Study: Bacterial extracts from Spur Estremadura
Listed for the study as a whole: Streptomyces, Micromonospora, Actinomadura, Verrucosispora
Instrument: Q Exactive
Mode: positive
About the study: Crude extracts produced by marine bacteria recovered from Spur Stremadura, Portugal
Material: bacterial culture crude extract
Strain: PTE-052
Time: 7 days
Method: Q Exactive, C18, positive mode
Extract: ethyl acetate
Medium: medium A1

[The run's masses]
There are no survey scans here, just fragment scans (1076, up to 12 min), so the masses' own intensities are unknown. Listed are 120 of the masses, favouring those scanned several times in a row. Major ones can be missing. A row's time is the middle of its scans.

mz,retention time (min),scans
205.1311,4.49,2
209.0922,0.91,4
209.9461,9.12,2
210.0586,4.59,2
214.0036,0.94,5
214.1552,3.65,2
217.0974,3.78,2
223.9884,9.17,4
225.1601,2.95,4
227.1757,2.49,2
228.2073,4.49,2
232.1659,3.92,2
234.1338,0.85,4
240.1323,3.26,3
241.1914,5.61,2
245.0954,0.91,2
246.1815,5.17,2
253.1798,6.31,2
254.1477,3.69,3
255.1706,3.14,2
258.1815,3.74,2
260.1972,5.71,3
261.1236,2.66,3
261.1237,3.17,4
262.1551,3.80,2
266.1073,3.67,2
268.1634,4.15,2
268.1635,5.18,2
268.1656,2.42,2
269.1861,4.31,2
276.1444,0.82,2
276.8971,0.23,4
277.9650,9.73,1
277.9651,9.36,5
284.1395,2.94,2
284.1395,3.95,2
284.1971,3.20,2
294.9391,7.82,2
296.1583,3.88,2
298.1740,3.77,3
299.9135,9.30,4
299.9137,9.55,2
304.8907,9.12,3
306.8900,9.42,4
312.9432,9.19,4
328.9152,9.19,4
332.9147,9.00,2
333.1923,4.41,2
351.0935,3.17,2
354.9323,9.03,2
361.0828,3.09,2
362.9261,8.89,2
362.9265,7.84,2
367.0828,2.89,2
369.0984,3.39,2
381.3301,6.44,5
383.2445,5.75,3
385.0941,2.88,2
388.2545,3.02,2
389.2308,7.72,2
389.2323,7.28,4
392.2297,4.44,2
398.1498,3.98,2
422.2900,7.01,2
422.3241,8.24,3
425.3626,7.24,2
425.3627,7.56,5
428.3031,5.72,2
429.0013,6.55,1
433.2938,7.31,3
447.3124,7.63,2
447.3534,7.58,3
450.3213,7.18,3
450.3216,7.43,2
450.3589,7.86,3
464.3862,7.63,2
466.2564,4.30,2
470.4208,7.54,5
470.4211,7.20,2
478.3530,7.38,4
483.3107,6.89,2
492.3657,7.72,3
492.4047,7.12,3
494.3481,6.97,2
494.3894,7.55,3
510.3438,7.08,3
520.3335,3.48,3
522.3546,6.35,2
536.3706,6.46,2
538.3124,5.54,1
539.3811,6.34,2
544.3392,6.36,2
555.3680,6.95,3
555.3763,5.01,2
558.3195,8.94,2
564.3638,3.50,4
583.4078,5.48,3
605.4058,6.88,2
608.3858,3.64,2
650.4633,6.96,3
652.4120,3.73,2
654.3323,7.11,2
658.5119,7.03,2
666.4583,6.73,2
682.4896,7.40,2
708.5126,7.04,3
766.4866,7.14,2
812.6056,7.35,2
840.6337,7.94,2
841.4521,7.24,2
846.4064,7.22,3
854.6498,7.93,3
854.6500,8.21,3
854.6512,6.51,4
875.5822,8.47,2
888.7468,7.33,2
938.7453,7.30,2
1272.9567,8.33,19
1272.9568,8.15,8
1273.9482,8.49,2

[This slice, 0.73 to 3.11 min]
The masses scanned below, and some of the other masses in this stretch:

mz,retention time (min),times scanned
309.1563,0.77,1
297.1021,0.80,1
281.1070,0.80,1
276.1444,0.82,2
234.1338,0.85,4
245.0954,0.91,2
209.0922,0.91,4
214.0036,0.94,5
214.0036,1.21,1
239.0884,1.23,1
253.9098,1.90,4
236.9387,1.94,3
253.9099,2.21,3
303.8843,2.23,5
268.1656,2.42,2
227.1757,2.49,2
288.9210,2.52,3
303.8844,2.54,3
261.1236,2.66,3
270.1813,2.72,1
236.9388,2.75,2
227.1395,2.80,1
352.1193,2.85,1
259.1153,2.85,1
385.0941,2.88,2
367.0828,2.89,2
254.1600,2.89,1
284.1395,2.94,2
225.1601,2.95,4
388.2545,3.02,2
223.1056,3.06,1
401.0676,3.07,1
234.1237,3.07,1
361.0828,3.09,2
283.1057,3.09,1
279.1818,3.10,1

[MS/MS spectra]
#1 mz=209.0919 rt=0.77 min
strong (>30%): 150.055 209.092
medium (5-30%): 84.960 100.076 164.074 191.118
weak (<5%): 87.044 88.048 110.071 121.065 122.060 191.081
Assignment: Composition C10H13N2O3+; not identified further. Estimated probability 0.99.
Annotated peaks:
m/z 100.076 C5H10NO+
m/z 122.060 C7H8NO+
m/z 150.055 C8H8NO2+
m/z 191.081 C10H11N2O2+
m/z 209.092 C10H13N2O3+ precursor

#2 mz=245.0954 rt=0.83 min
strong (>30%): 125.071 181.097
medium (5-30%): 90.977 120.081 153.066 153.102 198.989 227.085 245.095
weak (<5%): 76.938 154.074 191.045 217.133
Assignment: Ion C10H17N2O3S+, likely [M+H]+ of C10H16N2O3S; structure open. Estimated probability 0.98. Likely class: Carboxylic acids and derivatives.
Chance of each structure for C10H16N2O3S [M+H]+:
Cyclo(L-Pro-OMet), C[S+]([O-])CCC1NC(=O)C2CCCN2C1=O (24%)
none of these (76%)
Annotated peaks:
m/z 120.081 C8H10N+
m/z 125.071 C6H9N2O+
m/z 153.066 C7H9N2O2+
m/z 153.102 C8H13N2O+
m/z 181.097 C9H13N2O2+
m/z 227.085 C10H15N2O2S+
m/z 245.095 C10H17N2O3S+ precursor

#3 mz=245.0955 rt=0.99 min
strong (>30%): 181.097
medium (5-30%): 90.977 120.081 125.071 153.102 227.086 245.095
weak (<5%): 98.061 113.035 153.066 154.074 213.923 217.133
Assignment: Ion C10H17N2O3S+, likely [M+H]+ of C10H16N2O3S; structure open. Estimated probability 0.99. Likely class: Carboxylic acids and derivatives.
Chance of each structure for C10H16N2O3S [M+H]+:
Cyclo(L-Pro-OMet), C[S+]([O-])CCC1NC(=O)C2CCCN2C1=O (24%)
none of these (76%)
Annotated peaks:
m/z 120.081 C8H10N+
m/z 125.071 C6H9N2O+
m/z 153.066 C7H9N2O2+
m/z 153.102 C8H13N2O+
m/z 181.097 C9H13N2O2+
m/z 227.086 C10H15N2O2S+
m/z 245.095 C10H17N2O3S+ precursor

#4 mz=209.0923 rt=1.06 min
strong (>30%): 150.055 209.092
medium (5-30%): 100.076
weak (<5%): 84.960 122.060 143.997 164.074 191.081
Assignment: Ion C10H13N2O3+, likely [M+H]+ of C10H12N2O3; structure open. Estimated probability 0.72.
Annotated peaks:
m/z 100.076 C5H10NO+
m/z 150.055 C8H8NO2+
m/z 191.081 C10H11N2O2+
m/z 209.092 C10H13N2O3+ precursor

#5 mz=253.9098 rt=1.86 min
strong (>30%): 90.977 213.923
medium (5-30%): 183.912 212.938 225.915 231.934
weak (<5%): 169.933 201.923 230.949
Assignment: Reads as inorganic or metal-containing ion. Estimated probability 0.80.

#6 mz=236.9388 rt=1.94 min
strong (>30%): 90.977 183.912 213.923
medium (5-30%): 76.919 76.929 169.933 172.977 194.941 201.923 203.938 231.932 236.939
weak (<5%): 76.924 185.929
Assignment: Reads as inorganic or metal-containing ion. Estimated probability 0.80.

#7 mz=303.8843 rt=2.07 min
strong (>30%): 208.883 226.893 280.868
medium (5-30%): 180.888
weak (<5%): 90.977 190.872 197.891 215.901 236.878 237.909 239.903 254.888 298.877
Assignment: Reads as inorganic or metal-containing ion. Estimated probability 0.80.

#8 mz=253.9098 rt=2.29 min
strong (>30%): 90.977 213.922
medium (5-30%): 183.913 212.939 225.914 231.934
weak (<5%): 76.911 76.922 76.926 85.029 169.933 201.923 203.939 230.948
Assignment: Reads as inorganic or metal-containing ion. Estimated probability 0.80.

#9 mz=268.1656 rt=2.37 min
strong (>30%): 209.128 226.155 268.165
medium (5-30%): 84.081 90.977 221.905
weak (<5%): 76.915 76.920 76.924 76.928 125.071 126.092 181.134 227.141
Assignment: Ion C13H22N3O3+, likely [M+H]+ of C13H21N3O3; structure open. Estimated probability 0.92. Likely class: Carboxylic acids and derivatives.
Chance of each structure for C13H21N3O3 [M+H]+:
CC(=O)NCCCCC1NC(=O)C2CCCN2C1=O (in silico) (21%)
none of these (79%)
Annotated peaks:
m/z 84.081 C5H10N+
m/z 125.071 C6H9N2O+
m/z 126.092 C7H12NO+
m/z 181.134 C10H17N2O+
m/z 209.128 C11H17N2O2+
m/z 226.155 C11H20N3O2+
m/z 268.165 C13H22N3O3+ precursor

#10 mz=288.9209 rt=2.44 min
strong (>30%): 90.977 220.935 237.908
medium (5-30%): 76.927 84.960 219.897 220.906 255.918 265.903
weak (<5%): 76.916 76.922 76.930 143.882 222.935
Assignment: Reads as inorganic or metal-containing ion. Estimated probability 0.80.

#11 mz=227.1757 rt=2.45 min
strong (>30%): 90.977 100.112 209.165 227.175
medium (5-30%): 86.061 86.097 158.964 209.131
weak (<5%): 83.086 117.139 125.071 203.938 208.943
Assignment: Tentatively 1,8-diazacyclotetradecane-2,7-dione, O=C1CCCCC(=O)NCCCCCCN1 (C12H22N2O2, [M+H]+). This scan alone may not settle the call. Estimated probability 0.59.
Chance of each structure for C12H22N2O2 [M+H]+:
1,8-diazacyclotetradecane-2,7-dione, O=C1CCCCC(=O)NCCCCCCN1 (59%)
none of these (41%)
Annotated peaks:
m/z 86.061 C4H8NO+
m/z 86.097 C5H12N+
m/z 100.112 C6H14N+
m/z 209.165 C12H21N2O+
m/z 227.175 C12H23N2O2+ precursor

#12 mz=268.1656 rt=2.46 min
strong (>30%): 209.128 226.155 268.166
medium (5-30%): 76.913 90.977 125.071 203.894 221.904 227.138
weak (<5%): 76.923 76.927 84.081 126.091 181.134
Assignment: Ion C13H22N3O3+, likely [M+H]+ of C13H21N3O3; structure open. Estimated probability 0.92. Likely class: Carboxylic acids and derivatives.
Chance of each structure for C13H21N3O3 [M+H]+:
CC(=O)NCCCCC1NC(=O)C2CCCN2C1=O (in silico) (21%)
none of these (79%)
Annotated peaks:
m/z 84.081 C5H10N+
m/z 125.071 C6H9N2O+
m/z 126.091 C7H12NO+
m/z 181.134 C10H17N2O+
m/z 209.128 C11H17N2O2+
m/z 226.155 C11H20N3O2+
m/z 227.138 C11H19N2O3+
m/z 268.166 C13H22N3O3+ precursor

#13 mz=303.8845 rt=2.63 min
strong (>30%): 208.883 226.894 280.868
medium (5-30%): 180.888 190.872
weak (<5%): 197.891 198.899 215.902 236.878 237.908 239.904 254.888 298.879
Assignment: Reads as inorganic or metal-containing ion. Estimated probability 0.80.

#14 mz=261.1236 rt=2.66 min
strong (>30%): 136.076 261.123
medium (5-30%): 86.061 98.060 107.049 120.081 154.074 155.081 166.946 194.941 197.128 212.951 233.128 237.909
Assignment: Tentatively cyclo(tyrosyl-prolyl), O=C1NC(Cc2ccc(O)cc2)C(=O)N2CCCC12 or a related isomer (C14H16N2O3, [M+H]+). Estimated probability 0.65. Likely class: Carboxylic acids and derivatives.
Annotated peaks:
m/z 86.061 C4H8NO+
m/z 98.060 C5H8NO+
m/z 107.049 C7H7O+
m/z 120.081 C8H10N+
m/z 136.076 C8H10NO+
m/z 154.074 C7H10N2O2+•
m/z 155.081 C7H11N2O2+
m/z 233.128 C13H17N2O2+
m/z 261.123 C14H17N2O3+ precursor

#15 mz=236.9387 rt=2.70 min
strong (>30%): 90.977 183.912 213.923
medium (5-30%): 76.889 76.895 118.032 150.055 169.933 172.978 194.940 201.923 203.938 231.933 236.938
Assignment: Reads as inorganic or metal-containing ion. Estimated probability 0.80.

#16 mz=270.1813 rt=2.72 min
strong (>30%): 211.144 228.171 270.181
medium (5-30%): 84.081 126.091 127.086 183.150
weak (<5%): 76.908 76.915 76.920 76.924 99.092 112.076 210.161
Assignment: Ion C13H24N3O3+, likely [M+H]+ of C13H23N3O3; structure open. Estimated probability 0.86. Likely class: Carboxylic acids and derivatives.
Chance of each structure for C13H23N3O3 [M+H]+:
CC(=O)NCCCCC1NC(=O)C(C(C)C)NC1=O (in silico) (16%)
none of these (84%)
Annotated peaks:
m/z 84.081 C5H10N+
m/z 112.076 C6H10NO+
m/z 126.091 C7H12NO+
m/z 127.086 C6H11N2O+
m/z 183.150 C10H19N2O+
m/z 210.161 C11H20N3O+
m/z 211.144 C11H19N2O2+
m/z 228.171 C11H22N3O2+
m/z 270.181 C13H24N3O3+ precursor

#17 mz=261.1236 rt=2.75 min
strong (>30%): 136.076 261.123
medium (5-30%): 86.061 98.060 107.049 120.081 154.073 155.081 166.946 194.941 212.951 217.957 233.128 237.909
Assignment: Composition C14H17N2O3+; not identified further. Estimated probability 1.00. Likely class: Carboxylic acids and derivatives.
Annotated peaks:
m/z 86.061 C4H8NO+
m/z 98.060 C5H8NO+
m/z 107.049 C7H7O+
m/z 120.081 C8H10N+
m/z 136.076 C8H10NO+
m/z 155.081 C7H11N2O2+
m/z 233.128 C13H17N2O2+
m/z 261.123 C14H17N2O3+ precursor

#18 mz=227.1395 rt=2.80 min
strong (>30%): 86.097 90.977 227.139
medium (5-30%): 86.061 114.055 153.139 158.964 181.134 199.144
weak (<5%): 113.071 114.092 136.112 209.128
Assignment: Ion C11H19N2O3+, likely [M+H]+ of C11H18N2O3; structure open.

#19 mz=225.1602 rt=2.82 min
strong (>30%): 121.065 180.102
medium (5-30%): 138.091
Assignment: Composition C12H21N2O2+; not identified further. Estimated probability 1.00. Likely class: Phenols.
Chance of each structure for C12H17NO2 [M+NH4]+:
C4 0 N-Acyl Tyramine, CCCC(=O)NCCc1ccc(O)cc1 (20%)
none of these (80%)
Annotated peaks:
m/z 121.065 C8H9O+
m/z 138.091 C8H12NO+
m/z 180.102 C10H14NO2+

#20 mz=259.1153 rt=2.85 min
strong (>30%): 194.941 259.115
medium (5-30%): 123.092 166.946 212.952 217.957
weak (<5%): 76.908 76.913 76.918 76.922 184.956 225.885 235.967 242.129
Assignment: Reads as inorganic or metal-containing ion. Estimated probability 0.80.

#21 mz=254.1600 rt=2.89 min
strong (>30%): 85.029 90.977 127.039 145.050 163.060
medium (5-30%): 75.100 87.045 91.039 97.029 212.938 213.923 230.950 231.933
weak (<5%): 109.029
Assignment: Tentative composition C10H24NO6+. This spectrum alone may not be enough to confirm it. Some main peaks are unassigned, so the spectrum may be mixed.

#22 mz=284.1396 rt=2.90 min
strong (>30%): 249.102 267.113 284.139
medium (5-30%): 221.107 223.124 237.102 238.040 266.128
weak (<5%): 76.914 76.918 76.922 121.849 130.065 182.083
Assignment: Ion C16H18N3O2+, likely [M+H]+ of C16H17N3O2; structure open. Estimated probability 0.93.
Annotated peaks:
m/z 221.107 C15H13N2+
m/z 223.124 C15H15N2+
m/z 237.102 C15H13N2O+
m/z 249.102 C16H13N2O+
m/z 266.128 C16H16N3O+
m/z 267.113 C16H15N2O2+
m/z 284.139 C16H18N3O2+ precursor

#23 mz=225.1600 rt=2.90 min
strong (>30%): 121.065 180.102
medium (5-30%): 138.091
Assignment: Composition C12H21N2O2+; not identified further. Estimated probability 1.00. Likely class: Phenols.
Chance of each structure for C12H17NO2 [M+NH4]+:
C4 0 N-Acyl Tyramine, CCCC(=O)NCCc1ccc(O)cc1 (20%)
none of these (80%)
Annotated peaks:
m/z 121.065 C8H9O+
m/z 138.091 C8H12NO+
m/z 180.102 C10H14NO2+

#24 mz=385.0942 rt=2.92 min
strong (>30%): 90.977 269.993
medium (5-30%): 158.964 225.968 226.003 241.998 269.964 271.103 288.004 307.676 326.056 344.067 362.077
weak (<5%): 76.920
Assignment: Reads as iron adduct ion (FeC16H25O7+). Estimated probability 0.58.

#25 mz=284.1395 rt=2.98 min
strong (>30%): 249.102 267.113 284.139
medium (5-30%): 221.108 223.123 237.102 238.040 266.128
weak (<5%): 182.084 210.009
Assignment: Ion C16H18N3O2+, likely [M+H]+ of C16H17N3O2; structure open. Estimated probability 0.93.
Annotated peaks:
m/z 221.108 C15H13N2+
m/z 223.123 C15H15N2+
m/z 237.102 C15H13N2O+
m/z 249.102 C16H13N2O+
m/z 266.128 C16H16N3O+
m/z 267.113 C16H15N2O2+
m/z 284.139 C16H18N3O2+ precursor

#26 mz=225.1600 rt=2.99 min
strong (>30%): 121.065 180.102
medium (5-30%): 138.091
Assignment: Composition C12H21N2O2+; not identified further. Estimated probability 1.00. Likely class: Phenols.
Chance of each structure for C12H17NO2 [M+NH4]+:
C4 0 N-Acyl Tyramine, CCCC(=O)NCCc1ccc(O)cc1 (20%)
none of these (80%)
Annotated peaks:
m/z 121.065 C8H9O+
m/z 138.091 C8H12NO+
m/z 180.102 C10H14NO2+

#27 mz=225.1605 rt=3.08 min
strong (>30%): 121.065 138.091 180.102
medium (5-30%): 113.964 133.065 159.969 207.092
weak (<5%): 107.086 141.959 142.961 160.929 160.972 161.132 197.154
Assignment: Composition C12H21N2O2+; not identified further. Estimated probability 1.00. Likely class: Phenols.
Annotated peaks:
m/z 121.065 C8H9O+
m/z 133.065 C9H9O+
m/z 138.091 C8H12NO+
m/z 180.102 C10H14NO2+

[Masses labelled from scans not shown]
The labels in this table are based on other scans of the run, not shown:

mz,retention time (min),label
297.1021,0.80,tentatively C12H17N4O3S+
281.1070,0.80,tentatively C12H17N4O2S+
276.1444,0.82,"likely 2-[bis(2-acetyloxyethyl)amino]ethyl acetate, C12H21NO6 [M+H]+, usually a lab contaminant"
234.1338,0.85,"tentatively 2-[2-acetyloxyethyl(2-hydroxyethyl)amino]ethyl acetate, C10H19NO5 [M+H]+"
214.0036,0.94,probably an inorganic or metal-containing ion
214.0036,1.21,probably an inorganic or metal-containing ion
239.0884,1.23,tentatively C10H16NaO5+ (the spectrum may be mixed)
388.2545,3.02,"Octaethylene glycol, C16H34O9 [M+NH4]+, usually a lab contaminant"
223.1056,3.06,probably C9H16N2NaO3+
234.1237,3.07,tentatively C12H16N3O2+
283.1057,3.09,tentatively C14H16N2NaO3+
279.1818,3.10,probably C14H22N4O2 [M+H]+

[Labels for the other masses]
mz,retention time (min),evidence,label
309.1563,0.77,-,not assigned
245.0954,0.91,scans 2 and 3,probably C10H16N2O3S [M+H]+
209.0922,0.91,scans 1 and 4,probably C10H12N2O3 [M+H]+
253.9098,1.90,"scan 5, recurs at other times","probably an inorganic or metal-containing ion (perhaps background, or a peak's tail)"
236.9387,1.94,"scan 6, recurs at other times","probably an inorganic or metal-containing ion (perhaps background, or a peak's tail)"
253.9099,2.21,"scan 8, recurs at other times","probably an inorganic or metal-containing ion (perhaps background, or a peak's tail)"
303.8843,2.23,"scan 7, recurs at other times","probably an inorganic or metal-containing ion (perhaps background, or a peak's tail)"
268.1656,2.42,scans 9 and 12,probably C13H21N3O3 [M+H]+
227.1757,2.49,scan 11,"tentatively 1,8-diazacyclotetradecane-2,7-dione, C12H22N2O2 [M+H]+, usually a lab contaminant"
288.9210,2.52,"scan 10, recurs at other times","probably an inorganic or metal-containing ion (perhaps background, or a peak's tail)"
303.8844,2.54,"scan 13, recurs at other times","probably an inorganic or metal-containing ion (perhaps background, or a peak's tail)"
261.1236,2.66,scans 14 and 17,"tentatively cyclo(tyrosyl-prolyl) or an isomer, C14H16N2O3 [M+H]+"
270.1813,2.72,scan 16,probably C13H23N3O3 [M+H]+
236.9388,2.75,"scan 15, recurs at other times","probably an inorganic or metal-containing ion (perhaps background, or a peak's tail)"
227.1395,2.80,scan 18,probably C11H18N2O3 [M+H]+
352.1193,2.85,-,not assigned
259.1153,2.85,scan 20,probably an inorganic or metal-containing ion
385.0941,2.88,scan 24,probably an iron adduct ion
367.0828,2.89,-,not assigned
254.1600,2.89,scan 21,tentatively C10H24NO6+ (the spectrum may be mixed)
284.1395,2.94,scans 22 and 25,probably C16H17N3O2 [M+H]+
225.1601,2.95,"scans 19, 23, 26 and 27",C12H21N2O2+
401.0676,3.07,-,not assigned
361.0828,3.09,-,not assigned